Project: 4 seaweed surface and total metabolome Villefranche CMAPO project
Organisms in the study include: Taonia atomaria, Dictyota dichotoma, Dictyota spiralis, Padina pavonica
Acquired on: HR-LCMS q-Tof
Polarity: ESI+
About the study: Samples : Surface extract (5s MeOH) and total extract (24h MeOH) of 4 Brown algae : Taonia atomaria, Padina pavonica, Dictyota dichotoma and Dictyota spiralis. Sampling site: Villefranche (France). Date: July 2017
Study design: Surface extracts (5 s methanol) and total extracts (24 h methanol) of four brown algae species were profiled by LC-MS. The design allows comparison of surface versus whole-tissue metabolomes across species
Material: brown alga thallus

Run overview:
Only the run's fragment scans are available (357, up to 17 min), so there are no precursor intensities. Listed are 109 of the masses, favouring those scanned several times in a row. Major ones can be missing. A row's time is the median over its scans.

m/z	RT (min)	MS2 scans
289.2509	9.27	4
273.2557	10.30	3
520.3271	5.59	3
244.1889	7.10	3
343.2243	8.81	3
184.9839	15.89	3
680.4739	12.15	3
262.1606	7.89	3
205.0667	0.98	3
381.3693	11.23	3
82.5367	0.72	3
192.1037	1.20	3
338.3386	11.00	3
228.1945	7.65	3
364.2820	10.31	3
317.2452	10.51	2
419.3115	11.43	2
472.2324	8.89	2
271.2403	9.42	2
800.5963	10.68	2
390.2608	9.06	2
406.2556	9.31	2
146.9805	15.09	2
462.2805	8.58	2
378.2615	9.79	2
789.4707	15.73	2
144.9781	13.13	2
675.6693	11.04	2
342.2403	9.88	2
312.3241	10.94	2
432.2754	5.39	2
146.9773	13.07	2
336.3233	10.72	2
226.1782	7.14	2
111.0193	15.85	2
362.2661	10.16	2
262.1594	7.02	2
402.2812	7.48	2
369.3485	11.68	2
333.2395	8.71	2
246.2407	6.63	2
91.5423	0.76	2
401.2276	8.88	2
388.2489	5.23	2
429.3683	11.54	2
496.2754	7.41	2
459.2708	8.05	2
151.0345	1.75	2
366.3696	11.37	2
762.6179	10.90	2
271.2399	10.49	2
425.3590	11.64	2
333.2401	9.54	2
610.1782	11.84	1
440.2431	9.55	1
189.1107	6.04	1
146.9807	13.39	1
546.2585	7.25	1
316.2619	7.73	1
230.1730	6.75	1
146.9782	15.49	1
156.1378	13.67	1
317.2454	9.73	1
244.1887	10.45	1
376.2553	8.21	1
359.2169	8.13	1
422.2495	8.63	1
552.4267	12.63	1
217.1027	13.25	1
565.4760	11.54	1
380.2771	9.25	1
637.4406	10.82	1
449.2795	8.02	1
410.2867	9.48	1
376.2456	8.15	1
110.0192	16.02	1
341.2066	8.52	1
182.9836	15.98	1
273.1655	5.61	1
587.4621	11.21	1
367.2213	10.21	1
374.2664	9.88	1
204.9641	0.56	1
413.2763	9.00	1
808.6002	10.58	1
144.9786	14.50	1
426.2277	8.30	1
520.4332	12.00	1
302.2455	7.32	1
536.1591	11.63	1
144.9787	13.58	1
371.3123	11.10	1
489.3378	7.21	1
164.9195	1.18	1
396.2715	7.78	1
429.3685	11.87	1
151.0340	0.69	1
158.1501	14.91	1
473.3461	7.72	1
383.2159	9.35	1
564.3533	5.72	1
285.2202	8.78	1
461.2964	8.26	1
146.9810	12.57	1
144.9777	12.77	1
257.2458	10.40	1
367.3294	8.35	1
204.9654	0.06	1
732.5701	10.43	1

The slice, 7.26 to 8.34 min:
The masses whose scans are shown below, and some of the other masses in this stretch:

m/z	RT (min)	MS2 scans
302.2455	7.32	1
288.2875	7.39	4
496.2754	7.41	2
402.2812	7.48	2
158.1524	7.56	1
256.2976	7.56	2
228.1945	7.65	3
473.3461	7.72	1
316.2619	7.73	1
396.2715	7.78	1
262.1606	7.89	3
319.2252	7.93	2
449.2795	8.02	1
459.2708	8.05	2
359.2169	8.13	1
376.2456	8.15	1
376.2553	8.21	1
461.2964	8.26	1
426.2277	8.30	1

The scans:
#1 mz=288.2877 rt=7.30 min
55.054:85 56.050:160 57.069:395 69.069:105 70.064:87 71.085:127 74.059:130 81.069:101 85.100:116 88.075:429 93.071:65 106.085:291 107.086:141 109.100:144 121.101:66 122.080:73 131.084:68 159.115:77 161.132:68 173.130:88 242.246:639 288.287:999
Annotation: Best ion formula, uncertain: C17H38NO2+. (p = 0.84).
Annotated peaks:
  55.054 = C4H7+
  57.069 = C4H9+
  69.069 = C5H9+
  71.085 = C5H11+
  81.069 = C6H9+
  85.100 = C6H13+
  109.100 = C8H13+
  121.101 = C9H13+
  242.246 = C15H32NO+ loss of C2H6O
  288.287 = C17H38NO2+ precursor

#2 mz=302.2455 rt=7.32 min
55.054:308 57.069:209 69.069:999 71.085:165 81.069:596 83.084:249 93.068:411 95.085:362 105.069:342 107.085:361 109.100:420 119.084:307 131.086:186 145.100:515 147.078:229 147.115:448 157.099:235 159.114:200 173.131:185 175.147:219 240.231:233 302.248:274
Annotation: The ion is C20H32NO+. (p = 0.99).
Annotated peaks:
  55.054 = C4H7+
  57.069 = C4H9+
  69.069 = C5H9+
  71.085 = C5H11+
  81.069 = C6H9+
  93.068 = C7H9+
  95.085 = C7H11+
  105.069 = C8H9+ loss of C12H23NO
  107.085 = C8H11+ loss of C12H21NO
  109.100 = C8H13+ loss of C12H19NO
  119.084 = C9H11+ loss of C11H21NO
  131.086 = C10H11+ loss of C10H21NO
  145.100 = C11H13+ loss of C9H19NO
  147.115 = C11H15+ loss of C9H17NO
  173.131 = C13H17+ loss of C7H15NO
  175.147 = C13H19+ loss of C7H13NO
  302.248 = C20H32NO+ precursor

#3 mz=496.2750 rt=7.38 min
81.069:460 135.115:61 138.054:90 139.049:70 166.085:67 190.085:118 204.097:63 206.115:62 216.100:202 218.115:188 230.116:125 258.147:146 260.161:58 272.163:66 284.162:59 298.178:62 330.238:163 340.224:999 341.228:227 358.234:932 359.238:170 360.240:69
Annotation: Low-mass fragments fit 139.049 C6H7N2O2+, 135.115 C10H15+, 81.069 C6H9+. No confident formula. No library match.

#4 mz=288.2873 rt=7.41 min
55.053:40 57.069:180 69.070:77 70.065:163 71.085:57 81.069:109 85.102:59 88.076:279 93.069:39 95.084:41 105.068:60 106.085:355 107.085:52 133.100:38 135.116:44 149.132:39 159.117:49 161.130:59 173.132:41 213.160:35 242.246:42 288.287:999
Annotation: The ion is C17H38NO2+. (p = 1.00).
Annotated peaks:
  55.053 = C4H7+
  57.069 = C4H9+
  69.070 = C5H9+
  71.085 = C5H11+
  81.069 = C6H9+
  85.102 = C6H13+
  93.069 = C7H9+
  95.084 = C7H11+
  107.085 = C8H11+
  135.116 = C10H15+
  149.132 = C11H17+
  242.246 = C15H32NO+ loss of C2H6O
  288.287 = C17H38NO2+ precursor

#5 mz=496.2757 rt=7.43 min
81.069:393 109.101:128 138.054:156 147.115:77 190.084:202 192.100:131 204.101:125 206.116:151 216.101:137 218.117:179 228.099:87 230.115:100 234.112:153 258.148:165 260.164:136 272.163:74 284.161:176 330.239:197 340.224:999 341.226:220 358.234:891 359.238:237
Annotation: Low-mass fragments fit 109.101 C8H13+, 81.069 C6H9+. Candidate ion formulas, none certain: C28H38N3O5+ 0.17. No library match.

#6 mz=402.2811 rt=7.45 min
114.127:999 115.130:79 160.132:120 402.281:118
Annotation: Candidate ion formulas, none certain: C21H40NO6+ 0.71. Assuming C21H40NO6+: assigned product ions: 160.132 C8H18NO2+, 114.127 C7H16N+. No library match.

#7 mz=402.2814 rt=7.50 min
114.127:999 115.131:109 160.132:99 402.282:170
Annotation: Candidate ion formulas, none certain: C21H40NO6+ 0.63. Assuming C21H40NO6+: assigned product ions: 160.132 C8H18NO2+, 114.127 C7H16N+. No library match.

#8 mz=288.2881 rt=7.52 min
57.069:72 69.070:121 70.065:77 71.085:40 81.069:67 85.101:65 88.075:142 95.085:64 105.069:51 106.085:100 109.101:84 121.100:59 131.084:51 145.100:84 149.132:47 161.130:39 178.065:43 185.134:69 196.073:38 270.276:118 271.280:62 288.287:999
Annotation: Best ion formula, uncertain: C17H38NO2+. (p = 0.70).
Annotated peaks:
  57.069 = C4H9+
  69.070 = C5H9+
  70.065 = C4H8N+
  71.085 = C5H11+
  81.069 = C6H9+
  85.101 = C6H13+
  88.075 = C4H10NO+
  95.085 = C7H11+
  106.085 = C4H12NO2+ loss of C13H26
  109.101 = C8H13+
  121.100 = C9H13+
  149.132 = C11H17+
  270.276 = C17H36NO+ loss of H2O
  288.287 = C17H38NO2+ precursor

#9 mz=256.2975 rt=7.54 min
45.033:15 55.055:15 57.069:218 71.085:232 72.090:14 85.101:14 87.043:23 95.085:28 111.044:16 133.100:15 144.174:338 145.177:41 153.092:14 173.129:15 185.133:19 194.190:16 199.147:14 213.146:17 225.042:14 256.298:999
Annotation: The ion is C17H38N+. (p = 1.00). Class: Organonitrogen compounds.
Annotated peaks:
  55.055 = C4H7+
  57.069 = C4H9+ loss of C13H29N
  71.085 = C5H11+ loss of C12H27N
  85.101 = C6H13+ loss of C11H25N
  144.174 = C9H22N+ loss of C8H16
  256.298 = C17H38N+ precursor

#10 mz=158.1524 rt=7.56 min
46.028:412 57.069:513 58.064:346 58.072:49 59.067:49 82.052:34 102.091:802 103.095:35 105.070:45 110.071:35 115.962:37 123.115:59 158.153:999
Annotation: C9H20NO+; most likely C9H19NO as [M+H]+. No structure assigned. (p = 0.95).
Annotated peaks:
  46.028 = CH4NO+ loss of C8H16
  57.069 = C4H9+ loss of C5H11NO
  58.064 = C3H8N+ loss of C6H12O
  102.091 = C5H12NO+ loss of C4H8
  158.153 = C9H20NO+ precursor

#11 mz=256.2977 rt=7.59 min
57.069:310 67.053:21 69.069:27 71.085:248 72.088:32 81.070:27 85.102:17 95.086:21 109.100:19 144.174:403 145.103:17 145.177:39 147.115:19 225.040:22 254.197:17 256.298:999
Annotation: The ion is C17H38N+. (p = 1.00). Class: Organonitrogen compounds.
Annotated peaks:
  57.069 = C4H9+ loss of C13H29N
  69.069 = C5H9+
  71.085 = C5H11+ loss of C12H27N
  144.174 = C9H22N+ loss of C8H16
  256.298 = C17H38N+ precursor

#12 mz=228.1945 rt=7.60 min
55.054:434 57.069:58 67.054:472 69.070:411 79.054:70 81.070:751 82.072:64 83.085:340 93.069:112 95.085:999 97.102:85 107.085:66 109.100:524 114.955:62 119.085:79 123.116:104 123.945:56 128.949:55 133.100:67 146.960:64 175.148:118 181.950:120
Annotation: The ion is C13H26NO2+. (p = 1.00).
Annotated peaks:
  55.054 = C4H7+ loss of C9H19NO2
  57.069 = C4H9+ loss of C9H17NO2
  67.054 = C5H7+ loss of C8H19NO2
  69.070 = C5H9+ loss of C8H17NO2
  79.054 = C6H7+
  81.070 = C6H9+ loss of C7H17NO2
  83.085 = C6H11+ loss of C7H15NO2
  93.069 = C7H9+
  95.085 = C7H11+ loss of C6H15NO2
  107.085 = C8H11+
  109.100 = C8H13+ loss of C5H13NO2
  119.085 = C9H11+
  133.100 = C10H13+
  175.148 = C13H19+ loss of 2 H2O + NH3

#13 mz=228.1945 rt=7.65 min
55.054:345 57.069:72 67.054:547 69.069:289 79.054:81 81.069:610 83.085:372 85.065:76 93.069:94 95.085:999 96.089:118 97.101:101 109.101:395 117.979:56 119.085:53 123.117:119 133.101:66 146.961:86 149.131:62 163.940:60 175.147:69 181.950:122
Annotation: The ion is C13H26NO2+. (p = 1.00).
Annotated peaks:
  55.054 = C4H7+ loss of C9H19NO2
  57.069 = C4H9+ loss of C9H17NO2
  67.054 = C5H7+ loss of C8H19NO2
  69.069 = C5H9+ loss of C8H17NO2
  79.054 = C6H7+
  81.069 = C6H9+ loss of C7H17NO2
  83.085 = C6H11+ loss of C7H15NO2
  85.065 = C5H9O+ loss of C8H17NO
  93.069 = C7H9+
  95.085 = C7H11+ loss of C6H15NO2
  97.101 = C7H13+ loss of C6H13NO2
  109.101 = C8H13+ loss of C5H13NO2
  119.085 = C9H11+
  133.101 = C10H13+
  149.131 = C11H17+
  175.147 = C13H19+ loss of 2 H2O + NH3

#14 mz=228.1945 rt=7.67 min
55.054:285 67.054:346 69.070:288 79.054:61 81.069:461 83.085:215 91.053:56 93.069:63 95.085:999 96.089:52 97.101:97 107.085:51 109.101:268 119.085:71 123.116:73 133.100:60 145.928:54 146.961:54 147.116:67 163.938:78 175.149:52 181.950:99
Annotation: The ion is C13H26NO2+. (p = 0.98).
Annotated peaks:
  55.054 = C4H7+ loss of C9H19NO2
  67.054 = C5H7+ loss of C8H19NO2
  69.070 = C5H9+ loss of C8H17NO2
  79.054 = C6H7+
  81.069 = C6H9+ loss of C7H17NO2
  83.085 = C6H11+ loss of C7H15NO2
  91.053 = C7H7+
  93.069 = C7H9+
  95.085 = C7H11+ loss of C6H15NO2
  97.101 = C7H13+ loss of C6H13NO2
  107.085 = C8H11+
  109.101 = C8H13+ loss of C5H13NO2
  119.085 = C9H11+
  133.100 = C10H13+
  147.116 = C11H15+

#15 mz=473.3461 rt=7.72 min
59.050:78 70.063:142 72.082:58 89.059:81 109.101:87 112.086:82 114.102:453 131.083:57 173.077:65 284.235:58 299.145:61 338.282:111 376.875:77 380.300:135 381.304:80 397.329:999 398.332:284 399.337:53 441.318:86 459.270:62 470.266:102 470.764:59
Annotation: Low-mass fragments fit 112.086 C5H10N3+, 109.101 C8H13+, 89.059 C4H9O2+, 59.050 C3H7O+. No confident formula. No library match.

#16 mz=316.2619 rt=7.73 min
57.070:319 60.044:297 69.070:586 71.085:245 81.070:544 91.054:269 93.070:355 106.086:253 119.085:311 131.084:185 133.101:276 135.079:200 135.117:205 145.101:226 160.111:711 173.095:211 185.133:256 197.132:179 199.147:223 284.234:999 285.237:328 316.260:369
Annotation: Candidate ion formulas, none certain: C21H34NO+ 0.58. Assuming C21H34NO+: fragments: 284.234 C20H30N+, 199.147 C15H19+, 185.133 C14H17+, 173.095 C12H13O+, 160.111 C11H14N+, 145.101 C11H13+, 135.079 C9H11O+, 133.101 C10H13+, 119.085 C9H11+, 93.070 C7H9+, 91.054 C7H7+, 81.070 C6H9+, 71.085 C5H11+, 69.070 C5H9+, 60.044 C2H6NO+, 57.070 C4H9+. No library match.

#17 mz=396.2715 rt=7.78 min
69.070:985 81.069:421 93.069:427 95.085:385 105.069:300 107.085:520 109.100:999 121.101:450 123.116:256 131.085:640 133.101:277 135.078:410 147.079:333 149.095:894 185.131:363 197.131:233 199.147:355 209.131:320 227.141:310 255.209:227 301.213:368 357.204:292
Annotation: C22H38NO5+; most likely C22H34O5 as [M+NH4]+. No structure assigned. (p = 0.93).
Annotated peaks:
  69.070 = C5H9+
  81.069 = C6H9+
  93.069 = C7H9+
  95.085 = C7H11+
  105.069 = C8H9+
  107.085 = C8H11+
  109.100 = C8H13+
  121.101 = C9H13+
  131.085 = C10H11+
  133.101 = C10H13+
  147.079 = C10H11O+
  149.095 = C10H13O+
  185.131 = C14H17+
  197.131 = C15H17+
  199.147 = C15H19+
  209.131 = C16H17+
  255.209 = C19H27+

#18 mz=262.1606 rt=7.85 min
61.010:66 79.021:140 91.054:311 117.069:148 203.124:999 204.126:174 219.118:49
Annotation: Low-mass fragments fit 117.069 C9H9+, 91.054 C7H7+. Possible markers: 91.054 (benzyl or tropylium). No confident formula. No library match.

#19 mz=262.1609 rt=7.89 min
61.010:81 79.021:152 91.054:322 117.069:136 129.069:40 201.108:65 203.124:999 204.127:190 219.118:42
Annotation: Low-mass fragments fit 117.069 C9H9+, 91.054 C7H7+. Possible markers: 91.054 (benzyl or tropylium). No confident formula. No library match.

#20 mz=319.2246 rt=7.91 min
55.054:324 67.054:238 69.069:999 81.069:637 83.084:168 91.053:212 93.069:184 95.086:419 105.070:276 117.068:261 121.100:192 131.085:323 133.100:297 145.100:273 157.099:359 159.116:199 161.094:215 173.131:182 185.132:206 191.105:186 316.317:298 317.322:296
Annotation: C20H31O3+; most likely C20H30O3 as [M+H]+. No structure assigned. (p = 0.82).
Annotated peaks:
  55.054 = C4H7+
  67.054 = C5H7+
  69.069 = C5H9+
  81.069 = C6H9+
  83.084 = C6H11+
  91.053 = C7H7+
  93.069 = C7H9+
  105.070 = C8H9+
  117.068 = C9H9+
  121.100 = C9H13+ loss of C11H18O3
  131.085 = C10H11+ loss of C10H20O3
  133.100 = C10H13+ loss of C10H18O3
  145.100 = C11H13+ loss of C9H18O3
  157.099 = C12H13+ loss of C8H18O3
  159.116 = C12H15+ loss of C8H16O3
  173.131 = C13H17+ loss of C7H14O3
  185.132 = C14H17+ loss of C6H14O3
  191.105 = C12H15O2+ loss of C8H16O

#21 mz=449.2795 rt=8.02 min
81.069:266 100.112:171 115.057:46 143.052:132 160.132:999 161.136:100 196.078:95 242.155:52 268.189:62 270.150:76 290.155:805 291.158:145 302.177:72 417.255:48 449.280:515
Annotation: Best ion formula, uncertain: C25H41N2O3S+. (p = 0.77).
Annotated peaks:
  81.069 = C6H9+
  100.112 = C6H14N+
  115.057 = C6H11S+
  143.052 = C7H11OS+
  160.132 = C8H18NO2+
  196.078 = C10H14NOS+
  242.155 = C13H24NOS+
  268.189 = C15H26NO3+ loss of C10H15NS
  270.150 = C14H24NO2S+ loss of C11H17NO
  290.155 = C17H24NOS+ loss of C8H17NO2
  302.177 = C15H28NO3S+ loss of C10H13N
  417.255 = C24H37N2O2S+ loss of CH4O
  449.280 = C25H41N2O3S+ precursor

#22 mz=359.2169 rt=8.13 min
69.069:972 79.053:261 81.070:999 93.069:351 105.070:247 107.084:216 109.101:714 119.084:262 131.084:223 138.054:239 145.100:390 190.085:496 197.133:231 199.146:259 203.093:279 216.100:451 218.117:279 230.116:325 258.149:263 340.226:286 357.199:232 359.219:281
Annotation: Best ion formula, uncertain: C22H31O4+. This spectrum alone may not be enough to confirm it. (p = 0.57).
Annotated peaks:
  69.069 = C5H9+
  79.053 = C6H7+
  81.070 = C6H9+
  93.069 = C7H9+
  107.084 = C8H11+
  109.101 = C8H13+
  119.084 = C9H11+
  145.100 = C11H13+
  199.146 = C15H19+ loss of C7H12O4
  359.219 = C22H31O4+ precursor

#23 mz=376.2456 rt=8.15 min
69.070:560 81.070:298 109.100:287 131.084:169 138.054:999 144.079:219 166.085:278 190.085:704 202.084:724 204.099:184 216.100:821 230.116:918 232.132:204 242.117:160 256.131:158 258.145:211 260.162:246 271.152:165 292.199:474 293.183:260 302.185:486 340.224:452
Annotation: Best ion formula, uncertain: C22H34NO4+. (p = 0.79).
Annotated peaks:
  69.070 = C5H9+
  81.070 = C6H9+
  131.084 = C10H11+
  138.054 = C7H8NO2+
  144.079 = C10H10N+
  166.085 = C9H12NO2+
  190.085 = C11H12NO2+ loss of C11H22O2
  216.100 = C13H14NO2+ loss of C9H20O2
  230.116 = C14H16NO2+ loss of C8H18O2
  232.132 = C14H18NO2+ loss of C8H16O2
  260.162 = C16H22NO2+ loss of C6H12O2
  302.185 = C19H26O3+•
  340.224 = C22H30NO2+ loss of 2 H2O

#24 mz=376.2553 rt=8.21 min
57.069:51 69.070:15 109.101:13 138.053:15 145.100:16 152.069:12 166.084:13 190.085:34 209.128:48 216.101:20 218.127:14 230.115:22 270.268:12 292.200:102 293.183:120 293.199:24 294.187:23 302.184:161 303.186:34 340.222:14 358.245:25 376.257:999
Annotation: Likely CC(C)(C)C(=O)Nc1cc(NC(=O)C(C)(C)C)cc(NC(=O)C(C)(C)C)c1 (C21H33N3O3, [M+H]+). (p = 0.72).
Possible structures for C21H33N3O3 [M+H]+ (probability):
  0.72 CC(C)(C)C(=O)Nc1cc(NC(=O)C(C)(C)C)cc(NC(=O)C(C)(C)C)c1
  0.28 none of these
Annotated peaks:
  57.069 = C4H9+ (piece *C(C)(C)C)
  69.070 = C5H9+
  109.101 = C8H13+
  138.053 = C7H8NO2+
  145.100 = C11H13+
  152.069 = C8H10NO2+
  190.085 = C11H12NO2+ loss of C10H22N2O
  209.128 = C11H17N2O2+ loss of C10H17NO
  216.101 = C13H14NO2+ loss of C8H20N2O
  218.127 = C12H16N3O+ loss of C9H18O2
  230.115 = C14H16NO2+ loss of C7H18N2O
  292.200 = C16H26N3O2+ (piece *Nc1cc(NC(=O)C(C)(C)C)cc(NC(=O)C(C)(C)C)c1)
  293.183 = C16H25N2O3+ loss of C5H9N
  293.199 = C20H25N2+
  302.184 = C17H24N3O2+ loss of C4H10O
  376.257 = C21H34N3O3+ precursor

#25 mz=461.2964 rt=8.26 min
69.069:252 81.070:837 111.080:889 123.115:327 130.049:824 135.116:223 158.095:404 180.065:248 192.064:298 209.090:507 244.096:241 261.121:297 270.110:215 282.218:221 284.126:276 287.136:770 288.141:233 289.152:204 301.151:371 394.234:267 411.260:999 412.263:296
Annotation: Low-mass fragments fit 158.095 C11H12N+, 135.116 C10H15+, 130.049 C5H8NO3+, 81.070 C6H9+, 69.069 C5H9+. Candidate ion formulas, none certain: C26H41N2O5+ 0.47. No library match.

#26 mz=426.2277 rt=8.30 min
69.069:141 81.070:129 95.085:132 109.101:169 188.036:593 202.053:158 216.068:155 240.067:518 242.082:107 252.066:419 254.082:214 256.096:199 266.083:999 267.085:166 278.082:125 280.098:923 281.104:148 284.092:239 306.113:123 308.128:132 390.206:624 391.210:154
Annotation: Best ion formula, uncertain: C22H36NO5S+. (p = 0.55).
Annotated peaks:
  69.069 = C5H9+
  81.070 = C6H9+
  95.085 = C7H11+
  109.101 = C8H13+
  188.036 = C7H10NO3S+
  202.053 = C8H12NO3S+
  216.068 = C9H14NO3S+
  240.067 = C11H14NO3S+ loss of C11H22O2
  242.082 = C11H16NO3S+ loss of C11H20O2
  252.066 = C12H14NO3S+ loss of C10H22O2
  254.082 = C12H16NO3S+ loss of C10H20O2
  266.083 = C13H16NO3S+ loss of C9H20O2
  280.098 = C14H18NO3S+ loss of C8H18O2
  284.092 = C13H18NO4S+ loss of C9H18O
  390.206 = C22H32NO3S+ loss of 2 H2O

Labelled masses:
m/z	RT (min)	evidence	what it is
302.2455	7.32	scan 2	C20H32NO+
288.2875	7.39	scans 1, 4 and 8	tentatively C17H38NO2+
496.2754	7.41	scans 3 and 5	no label
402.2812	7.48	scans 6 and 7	no label
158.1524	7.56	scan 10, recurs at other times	probably C9H19NO [M+H]+ (perhaps background, or a peak's tail)
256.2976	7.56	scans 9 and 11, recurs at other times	C17H38N+ (perhaps background, or a peak's tail)
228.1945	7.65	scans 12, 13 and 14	C13H26NO2+
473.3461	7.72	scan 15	no label
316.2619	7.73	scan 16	no label
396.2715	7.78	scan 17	probably C22H34O5 [M+NH4]+
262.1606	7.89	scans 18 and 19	no label
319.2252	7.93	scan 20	probably C20H30O3 [M+H]+
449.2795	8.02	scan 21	tentatively C25H41N2O3S+
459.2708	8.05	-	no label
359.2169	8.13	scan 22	tentatively C22H31O4+
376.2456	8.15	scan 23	tentatively C22H34NO4+
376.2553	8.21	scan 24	likely CC(C)(C)C(=O)Nc1cc(NC(=O)C(C)(C)C)cc(NC(=O)C(C)(C)C)c1, C21H33N3O3 [M+H]+, usually a lab contaminant
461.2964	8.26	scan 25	no label
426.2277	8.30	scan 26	tentatively C22H36NO5S+